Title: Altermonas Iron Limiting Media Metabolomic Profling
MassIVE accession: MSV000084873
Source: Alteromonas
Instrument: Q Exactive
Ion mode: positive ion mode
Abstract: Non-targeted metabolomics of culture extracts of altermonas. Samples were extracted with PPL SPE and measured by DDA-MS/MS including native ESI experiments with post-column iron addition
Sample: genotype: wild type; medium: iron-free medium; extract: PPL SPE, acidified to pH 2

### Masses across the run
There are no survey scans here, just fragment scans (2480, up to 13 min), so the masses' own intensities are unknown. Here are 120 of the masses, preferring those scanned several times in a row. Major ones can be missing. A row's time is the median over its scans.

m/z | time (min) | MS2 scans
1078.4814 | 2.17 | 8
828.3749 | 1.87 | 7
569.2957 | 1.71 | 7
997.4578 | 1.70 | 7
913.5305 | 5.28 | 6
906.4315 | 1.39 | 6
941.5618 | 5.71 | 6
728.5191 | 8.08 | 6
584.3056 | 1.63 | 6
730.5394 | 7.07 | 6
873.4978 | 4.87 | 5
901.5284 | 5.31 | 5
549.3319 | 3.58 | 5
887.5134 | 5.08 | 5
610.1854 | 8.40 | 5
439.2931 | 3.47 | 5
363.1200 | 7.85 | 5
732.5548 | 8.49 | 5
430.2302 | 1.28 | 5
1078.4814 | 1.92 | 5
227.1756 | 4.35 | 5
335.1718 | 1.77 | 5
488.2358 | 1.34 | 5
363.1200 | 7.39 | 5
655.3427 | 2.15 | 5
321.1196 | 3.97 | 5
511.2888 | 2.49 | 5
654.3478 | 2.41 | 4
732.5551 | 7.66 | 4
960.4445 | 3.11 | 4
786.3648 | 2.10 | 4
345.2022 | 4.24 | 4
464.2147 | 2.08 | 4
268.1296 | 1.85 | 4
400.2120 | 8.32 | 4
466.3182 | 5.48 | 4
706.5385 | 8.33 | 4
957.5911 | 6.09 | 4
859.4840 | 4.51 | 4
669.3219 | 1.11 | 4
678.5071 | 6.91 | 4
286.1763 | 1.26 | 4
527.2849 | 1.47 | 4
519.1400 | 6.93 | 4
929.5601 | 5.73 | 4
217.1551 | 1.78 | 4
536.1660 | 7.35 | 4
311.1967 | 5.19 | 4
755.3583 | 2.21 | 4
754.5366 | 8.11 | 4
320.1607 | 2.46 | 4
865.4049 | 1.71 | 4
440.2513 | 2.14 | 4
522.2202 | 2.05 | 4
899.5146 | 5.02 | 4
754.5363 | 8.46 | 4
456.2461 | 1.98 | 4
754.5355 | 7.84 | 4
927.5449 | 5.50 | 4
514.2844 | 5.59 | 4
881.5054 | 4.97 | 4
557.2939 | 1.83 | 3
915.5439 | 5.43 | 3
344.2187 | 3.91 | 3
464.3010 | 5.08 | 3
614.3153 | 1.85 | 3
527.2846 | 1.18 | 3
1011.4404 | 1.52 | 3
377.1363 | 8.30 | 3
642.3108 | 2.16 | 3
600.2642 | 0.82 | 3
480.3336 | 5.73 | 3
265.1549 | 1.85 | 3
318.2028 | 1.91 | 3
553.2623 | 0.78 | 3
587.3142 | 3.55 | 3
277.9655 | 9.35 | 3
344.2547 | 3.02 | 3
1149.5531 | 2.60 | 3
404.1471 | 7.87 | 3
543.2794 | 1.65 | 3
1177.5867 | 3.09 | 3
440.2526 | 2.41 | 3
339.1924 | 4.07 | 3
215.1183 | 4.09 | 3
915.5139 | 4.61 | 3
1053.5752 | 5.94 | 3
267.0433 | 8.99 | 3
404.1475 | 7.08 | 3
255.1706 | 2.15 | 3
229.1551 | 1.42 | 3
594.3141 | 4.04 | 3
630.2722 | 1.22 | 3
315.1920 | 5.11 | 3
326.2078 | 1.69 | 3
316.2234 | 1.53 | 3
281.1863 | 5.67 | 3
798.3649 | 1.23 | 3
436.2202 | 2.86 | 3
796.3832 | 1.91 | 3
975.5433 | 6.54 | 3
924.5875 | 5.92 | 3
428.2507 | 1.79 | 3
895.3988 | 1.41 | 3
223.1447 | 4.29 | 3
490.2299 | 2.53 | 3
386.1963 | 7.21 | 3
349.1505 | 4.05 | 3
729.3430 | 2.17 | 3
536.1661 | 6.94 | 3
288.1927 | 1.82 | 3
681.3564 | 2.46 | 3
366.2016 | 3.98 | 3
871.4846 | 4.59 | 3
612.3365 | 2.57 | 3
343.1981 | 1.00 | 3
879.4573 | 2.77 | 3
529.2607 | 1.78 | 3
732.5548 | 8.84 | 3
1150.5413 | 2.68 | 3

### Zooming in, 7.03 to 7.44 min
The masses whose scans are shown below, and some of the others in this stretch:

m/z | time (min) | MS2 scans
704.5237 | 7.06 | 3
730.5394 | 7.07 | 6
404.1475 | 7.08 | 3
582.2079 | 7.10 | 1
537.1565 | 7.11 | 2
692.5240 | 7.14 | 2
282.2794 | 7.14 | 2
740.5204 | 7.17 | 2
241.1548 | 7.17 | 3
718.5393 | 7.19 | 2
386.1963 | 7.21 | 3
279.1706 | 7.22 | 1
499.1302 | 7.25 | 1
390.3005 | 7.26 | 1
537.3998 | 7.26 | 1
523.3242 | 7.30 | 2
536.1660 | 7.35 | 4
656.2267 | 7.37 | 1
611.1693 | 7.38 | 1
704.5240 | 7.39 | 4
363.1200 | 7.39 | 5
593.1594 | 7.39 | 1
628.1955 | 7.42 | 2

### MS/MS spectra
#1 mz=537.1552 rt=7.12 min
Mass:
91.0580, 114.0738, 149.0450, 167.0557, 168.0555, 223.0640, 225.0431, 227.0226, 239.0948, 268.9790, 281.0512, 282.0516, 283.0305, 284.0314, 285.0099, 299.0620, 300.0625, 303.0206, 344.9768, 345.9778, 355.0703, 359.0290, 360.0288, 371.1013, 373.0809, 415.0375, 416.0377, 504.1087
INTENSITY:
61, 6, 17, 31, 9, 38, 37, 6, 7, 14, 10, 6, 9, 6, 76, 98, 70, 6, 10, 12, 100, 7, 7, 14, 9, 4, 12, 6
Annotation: Reads as siloxane background ion. Estimated probability 0.95.

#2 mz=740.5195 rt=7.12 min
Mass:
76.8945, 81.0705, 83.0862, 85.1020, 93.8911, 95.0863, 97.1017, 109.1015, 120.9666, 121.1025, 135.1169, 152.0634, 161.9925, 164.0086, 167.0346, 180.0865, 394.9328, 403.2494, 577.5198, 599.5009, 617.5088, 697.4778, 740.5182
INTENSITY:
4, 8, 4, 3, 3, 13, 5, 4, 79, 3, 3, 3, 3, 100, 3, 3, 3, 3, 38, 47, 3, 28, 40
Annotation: C39H76NNaO8P+; most likely C39H76NO8P as [M+Na]+. No structure assigned. Estimated probability 0.88. Class: Glycerophospholipids.
Fragment ions: 81.0705 C6H9+; 83.0862 C6H11+; 95.0863 C7H11+; 97.1017 C7H13+; 164.0086 C2H8NNaO4P+; 599.5009 C37H68NaO4+ (loss of C2H8NO4P); 697.4778 C37H71NaO8P+ (loss of C2H5N); 740.5182 C39H76NNaO8P+ precursor

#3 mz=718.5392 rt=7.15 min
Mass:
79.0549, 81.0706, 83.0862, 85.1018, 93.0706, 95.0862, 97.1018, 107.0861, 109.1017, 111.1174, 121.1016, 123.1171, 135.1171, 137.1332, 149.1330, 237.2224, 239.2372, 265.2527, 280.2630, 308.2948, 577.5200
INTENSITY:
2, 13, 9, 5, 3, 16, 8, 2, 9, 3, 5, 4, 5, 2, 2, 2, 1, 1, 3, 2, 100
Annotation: Lipid: PE 34:1 (C39H76NO8P, [M+H]+).
Fragment ions: 81.0706 C6H9+; 83.0862 C6H11+; 85.1018 C6H13+; 95.0862 C7H11+; 97.1018 C7H13+; 109.1017 C8H13+; 121.1016 C9H13+; 135.1171 C10H15+; 577.5200 C37H69O4+ (loss of C2H8NO4P)

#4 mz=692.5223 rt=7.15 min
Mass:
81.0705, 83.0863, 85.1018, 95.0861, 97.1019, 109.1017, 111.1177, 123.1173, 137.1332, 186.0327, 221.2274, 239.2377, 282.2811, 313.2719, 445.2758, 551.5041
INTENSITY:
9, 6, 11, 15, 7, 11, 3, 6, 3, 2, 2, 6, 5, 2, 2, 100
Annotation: Fragments are those of a phosphatidylethanolamine. Mass fits PE 32:0, C37H74NO8P, as [M+H]+. Only the total of carbons and double bonds is known.
Fragment ions: 81.0705 C6H9+; 83.0863 C6H11+; 85.1018 C6H13+; 95.0861 C7H11+; 97.1019 C7H13+; 109.1017 C8H13+; 123.1173 C9H15+; 239.2377 C16H31O+; 282.2811 C18H36NO+; 551.5041 C35H67O4+ (loss of C2H8NO4P)

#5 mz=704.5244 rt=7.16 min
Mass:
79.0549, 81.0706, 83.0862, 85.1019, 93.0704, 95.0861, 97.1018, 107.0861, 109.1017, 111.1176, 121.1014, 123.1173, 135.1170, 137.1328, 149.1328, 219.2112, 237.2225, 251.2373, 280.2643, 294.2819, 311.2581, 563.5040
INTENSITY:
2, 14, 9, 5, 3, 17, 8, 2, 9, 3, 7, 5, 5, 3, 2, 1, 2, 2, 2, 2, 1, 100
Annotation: Lipid: PE 33:1 (C38H74NO8P, [M+H]+).
Fragment ions: 81.0706 C6H9+; 83.0862 C6H11+; 85.1019 C6H13+; 95.0861 C7H11+; 97.1018 C7H13+; 109.1017 C8H13+; 121.1014 C9H13+; 123.1173 C9H15+; 135.1170 C10H15+; 563.5040 C36H67O4+ (loss of C2H8NO4P)

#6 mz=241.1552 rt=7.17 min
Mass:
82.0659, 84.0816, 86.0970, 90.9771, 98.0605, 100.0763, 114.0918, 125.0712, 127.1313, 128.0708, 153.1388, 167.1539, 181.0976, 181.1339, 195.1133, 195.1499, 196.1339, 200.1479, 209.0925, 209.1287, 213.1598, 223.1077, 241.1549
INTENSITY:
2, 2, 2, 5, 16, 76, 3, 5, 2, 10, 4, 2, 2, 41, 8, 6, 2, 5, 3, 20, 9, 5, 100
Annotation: Composition C12H21N2O3+; not identified further. Estimated probability 0.99. Class: Carboxylic acids and derivatives.
Fragment ions: 98.0605 C5H8NO+ (loss of C7H13NO2); 100.0763 C5H10NO+ (loss of C7H11NO2); 114.0918 C6H12NO+ (loss of C6H9NO2); 125.0712 C6H9N2O+ (loss of C6H12O2); 128.0708 C6H10NO2+ (loss of C6H11NO); 153.1388 C9H17N2+ (loss of C3H4O3); 181.1339 C10H17N2O+ (loss of C2H4O2); 195.1133 C10H15N2O2+ (loss of C2H6O); 195.1499 C11H19N2O+ (loss of CH2O2); 209.1287 C11H17N2O2+ (loss of CH4O); 213.1598 C11H21N2O2+ (loss of CO); 241.1549 C12H21N2O3+ precursor

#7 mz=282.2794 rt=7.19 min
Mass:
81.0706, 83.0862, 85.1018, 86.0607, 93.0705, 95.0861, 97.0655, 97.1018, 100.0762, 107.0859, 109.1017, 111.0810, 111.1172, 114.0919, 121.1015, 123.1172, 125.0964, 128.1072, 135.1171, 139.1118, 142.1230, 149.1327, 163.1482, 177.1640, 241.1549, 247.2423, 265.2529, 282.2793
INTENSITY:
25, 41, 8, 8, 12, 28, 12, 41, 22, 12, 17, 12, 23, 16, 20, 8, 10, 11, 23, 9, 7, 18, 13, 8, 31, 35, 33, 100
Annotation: C18H35NO, seen as [M+H]+: FA 18:1 amide. Class: fatty acid amide.
Fragment ions: 81.0706 C6H9+; 83.0862 C6H11+ (loss of C12H25NO); 85.1018 C6H13+ (loss of C12H23NO); 86.0607 C4H8NO+ (loss of C14H28); 93.0705 C7H9+; 95.0861 C7H11+ (loss of C11H25NO); 97.0655 C6H9O+ (loss of C12H27N); 97.1018 C7H13+ (loss of C11H23NO); 100.0762 C5H10NO+ (loss of C13H26); 107.0859 C8H11+; 109.1017 C8H13+ (loss of C10H23NO); 111.0810 C7H11O+ (loss of C11H25N); 111.1172 C8H15+ (loss of C10H21NO); 114.0919 C6H12NO+ (loss of C12H24); 121.1015 C9H13+; 123.1172 C9H15+ (loss of C9H21NO); 125.0964 C8H13O+ (loss of C10H23N); 128.1072 C7H14NO+ (loss of C11H22); 135.1171 C10H15+; 139.1118 C9H15O+ (loss of C9H21N); 142.1230 C8H16NO+ (loss of C10H20); 149.1327 C11H17+; 247.2423 C18H31+ (loss of H2O + NH3); 265.2529 C18H33O+ (loss of NH3); 282.2793 C18H36NO+ precursor

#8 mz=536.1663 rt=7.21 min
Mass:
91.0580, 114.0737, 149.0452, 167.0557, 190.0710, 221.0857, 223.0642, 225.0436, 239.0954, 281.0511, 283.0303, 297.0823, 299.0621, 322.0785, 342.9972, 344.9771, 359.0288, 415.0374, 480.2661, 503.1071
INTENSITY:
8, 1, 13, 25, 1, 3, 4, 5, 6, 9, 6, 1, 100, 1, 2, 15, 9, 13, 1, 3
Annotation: Reads as siloxane background ion. Estimated probability 0.95.

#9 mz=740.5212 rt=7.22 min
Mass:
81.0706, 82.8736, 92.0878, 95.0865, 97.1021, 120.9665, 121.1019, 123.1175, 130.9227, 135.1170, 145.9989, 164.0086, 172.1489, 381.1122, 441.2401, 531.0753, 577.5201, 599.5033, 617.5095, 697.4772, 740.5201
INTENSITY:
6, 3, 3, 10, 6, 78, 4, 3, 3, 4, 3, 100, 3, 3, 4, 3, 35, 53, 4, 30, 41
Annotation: C39H76NNaO8P+; most likely C39H76NO8P as [M+Na]+. No structure assigned. Estimated probability 0.87. Class: Glycerophospholipids.
Fragment ions: 81.0706 C6H9+; 95.0865 C7H11+; 97.1021 C7H13+; 121.1019 C9H13+; 164.0086 C2H8NNaO4P+; 599.5033 C37H68NaO4+ (loss of C2H8NO4P); 697.4772 C37H71NaO8P+ (loss of C2H5N); 740.5201 C39H76NNaO8P+ precursor

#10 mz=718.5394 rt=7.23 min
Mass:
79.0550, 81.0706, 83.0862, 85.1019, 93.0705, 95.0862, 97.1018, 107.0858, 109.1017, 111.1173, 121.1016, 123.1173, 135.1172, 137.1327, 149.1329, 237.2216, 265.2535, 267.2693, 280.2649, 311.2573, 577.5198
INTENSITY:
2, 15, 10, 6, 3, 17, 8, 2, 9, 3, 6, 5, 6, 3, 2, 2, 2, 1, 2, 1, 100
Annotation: Level 3: PE 34:1 | C39H76NO8P | [M+H]+.
Fragment ions: 81.0706 C6H9+; 83.0862 C6H11+; 85.1019 C6H13+; 95.0862 C7H11+; 97.1018 C7H13+; 109.1017 C8H13+; 121.1016 C9H13+; 123.1173 C9H15+; 135.1172 C10H15+; 577.5198 C37H69O4+ (loss of C2H8NO4P)

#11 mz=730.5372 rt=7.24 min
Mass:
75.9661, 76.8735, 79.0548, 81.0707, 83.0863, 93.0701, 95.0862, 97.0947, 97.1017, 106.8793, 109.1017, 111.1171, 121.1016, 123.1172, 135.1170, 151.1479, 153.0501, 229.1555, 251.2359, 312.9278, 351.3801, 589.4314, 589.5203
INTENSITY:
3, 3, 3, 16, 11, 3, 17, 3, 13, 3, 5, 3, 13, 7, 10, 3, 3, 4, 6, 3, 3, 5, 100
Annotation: [M+H]+ of PE 35:2, C40H76NO8P (rule-based lipid annotation).
Fragment ions: 81.0707 C6H9+; 83.0863 C6H11+; 95.0862 C7H11+; 97.1017 C7H13+; 109.1017 C8H13+; 121.1016 C9H13+; 123.1172 C9H15+; 135.1170 C10H15+; 589.5203 C38H69O4+ (loss of C2H8NO4P)

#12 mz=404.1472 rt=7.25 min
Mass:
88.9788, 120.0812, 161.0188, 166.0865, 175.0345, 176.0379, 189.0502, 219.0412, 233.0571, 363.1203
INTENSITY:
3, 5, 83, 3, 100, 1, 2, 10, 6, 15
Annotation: Small ions: 120.0812 C8H10N+. Candidate ion formulas, none certain: C19H22N3O7+, score 0.09.

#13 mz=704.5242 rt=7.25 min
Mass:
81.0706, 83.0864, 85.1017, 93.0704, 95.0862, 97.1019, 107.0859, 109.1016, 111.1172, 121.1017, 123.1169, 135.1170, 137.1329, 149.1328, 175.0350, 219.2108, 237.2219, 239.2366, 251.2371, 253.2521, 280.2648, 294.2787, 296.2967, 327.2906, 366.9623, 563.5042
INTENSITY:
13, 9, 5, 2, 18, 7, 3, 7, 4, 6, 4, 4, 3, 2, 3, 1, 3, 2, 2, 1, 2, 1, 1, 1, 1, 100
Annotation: phosphatidylethanolamine; PE 33:1; C38H74NO8P; [M+H]+. Only the total of carbons and double bonds is known.
Fragment ions: 81.0706 C6H9+; 83.0864 C6H11+; 85.1017 C6H13+; 95.0862 C7H11+; 97.1019 C7H13+; 109.1016 C8H13+; 121.1017 C9H13+; 123.1169 C9H15+; 135.1170 C10H15+; 563.5042 C36H67O4+ (loss of C2H8NO4P)

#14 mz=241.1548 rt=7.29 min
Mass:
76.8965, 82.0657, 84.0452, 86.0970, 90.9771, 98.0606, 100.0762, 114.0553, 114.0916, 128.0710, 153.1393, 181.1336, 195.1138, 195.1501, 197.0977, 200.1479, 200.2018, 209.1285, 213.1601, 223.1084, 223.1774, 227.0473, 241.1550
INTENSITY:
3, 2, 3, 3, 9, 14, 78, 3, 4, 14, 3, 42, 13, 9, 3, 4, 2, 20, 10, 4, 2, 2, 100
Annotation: C12H21N2O3+; most likely C12H20N2O3 as [M+H]+. No structure assigned. Estimated probability 0.85. Class: Carboxylic acids and derivatives.
Fragment ions: 98.0606 C5H8NO+ (loss of C7H13NO2); 100.0762 C5H10NO+ (loss of C7H11NO2); 114.0553 C5H8NO2+ (loss of C7H13NO); 114.0916 C6H12NO+ (loss of C6H9NO2); 128.0710 C6H10NO2+ (loss of C6H11NO); 181.1336 C10H17N2O+ (loss of C2H4O2); 195.1138 C10H15N2O2+ (loss of C2H6O); 195.1501 C11H19N2O+ (loss of CH2O2); 209.1285 C11H17N2O2+ (loss of CH4O); 213.1601 C11H21N2O2+ (loss of CO); 241.1550 C12H21N2O3+ precursor
Structure candidates for C12H20N2O3 [M+H]+, most likely first: Gallaecimonamide B, COC12CCCN1C(=O)C(CC(C)C)NC2=O, p=21%; Methylcordysinin A, COC1CCC2C(=O)NC(CC(C)C)C(=O)N12, p=13%; something else, p=66%

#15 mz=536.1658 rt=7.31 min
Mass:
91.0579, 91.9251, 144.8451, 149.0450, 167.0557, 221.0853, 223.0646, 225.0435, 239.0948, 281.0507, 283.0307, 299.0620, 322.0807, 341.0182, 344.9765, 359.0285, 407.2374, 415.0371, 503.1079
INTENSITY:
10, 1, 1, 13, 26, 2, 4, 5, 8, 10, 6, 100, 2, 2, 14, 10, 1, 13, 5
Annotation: Reads as siloxane background ion. Estimated probability 0.95.

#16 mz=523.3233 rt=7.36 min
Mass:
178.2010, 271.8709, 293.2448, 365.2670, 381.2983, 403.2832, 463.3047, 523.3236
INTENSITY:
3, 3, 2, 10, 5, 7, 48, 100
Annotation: C27H48NaO8+; most likely C27H48O8 as [M+Na]+. No structure assigned. Estimated probability 0.98.
Fragment ions: 293.2448 C17H34NaO2+; 365.2670 C20H38NaO4+ (loss of C7H10O4); 381.2983 C21H42NaO4+ (loss of C6H6O4); 463.3047 C25H44NaO6+ (loss of C2H4O2); 523.3236 C27H48NaO8+ precursor

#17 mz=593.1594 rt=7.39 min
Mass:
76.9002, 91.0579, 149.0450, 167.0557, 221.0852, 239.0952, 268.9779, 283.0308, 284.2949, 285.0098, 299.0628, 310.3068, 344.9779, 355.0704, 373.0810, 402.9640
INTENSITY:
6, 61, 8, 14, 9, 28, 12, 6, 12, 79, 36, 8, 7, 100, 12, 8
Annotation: Reads as siloxane background ion. Estimated probability 0.95.

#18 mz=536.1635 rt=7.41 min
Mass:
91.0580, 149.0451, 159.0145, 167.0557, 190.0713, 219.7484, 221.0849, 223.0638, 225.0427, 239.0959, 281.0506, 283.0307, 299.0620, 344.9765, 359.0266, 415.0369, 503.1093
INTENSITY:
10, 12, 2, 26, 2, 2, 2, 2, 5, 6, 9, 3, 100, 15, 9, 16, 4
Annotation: Reads as siloxane background ion. Estimated probability 0.95.

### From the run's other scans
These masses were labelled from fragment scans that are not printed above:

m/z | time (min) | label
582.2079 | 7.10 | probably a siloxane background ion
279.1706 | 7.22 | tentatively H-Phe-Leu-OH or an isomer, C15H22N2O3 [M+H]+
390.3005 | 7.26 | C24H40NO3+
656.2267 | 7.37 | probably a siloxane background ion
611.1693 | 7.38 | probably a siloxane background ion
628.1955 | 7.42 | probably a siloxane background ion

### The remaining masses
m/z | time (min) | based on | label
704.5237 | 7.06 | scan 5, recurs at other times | PE 33:1, C38H74NO8P [M+H]+ (perhaps background, or a peak's tail)
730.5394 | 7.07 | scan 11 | PE 35:2, C40H76NO8P [M+H]+
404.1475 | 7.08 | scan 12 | no label
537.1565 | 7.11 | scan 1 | probably a siloxane background ion
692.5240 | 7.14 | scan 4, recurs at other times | PE 32:0, C37H74NO8P [M+H]+ (perhaps background, or a peak's tail)
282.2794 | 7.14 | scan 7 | putatively FA 18:1 amide, C18H35NO [M+H]+, usually a lab contaminant
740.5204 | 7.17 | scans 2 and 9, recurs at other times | probably C39H76NO8P [M+Na]+ (perhaps background, or a peak's tail)
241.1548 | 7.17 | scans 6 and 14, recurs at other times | probably C12H20N2O3 [M+H]+ (perhaps background, or a peak's tail)
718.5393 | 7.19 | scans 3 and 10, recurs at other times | PE 34:1, C39H76NO8P [M+H]+ (perhaps background, or a peak's tail)
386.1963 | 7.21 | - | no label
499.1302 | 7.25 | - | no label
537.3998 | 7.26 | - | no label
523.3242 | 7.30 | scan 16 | probably C27H48O8 [M+Na]+
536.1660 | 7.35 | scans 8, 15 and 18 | probably a siloxane background ion
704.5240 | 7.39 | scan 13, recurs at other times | PE 33:1, C38H74NO8P [M+H]+ (perhaps background, or a peak's tail)
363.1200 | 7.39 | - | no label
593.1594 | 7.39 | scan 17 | probably a siloxane background ion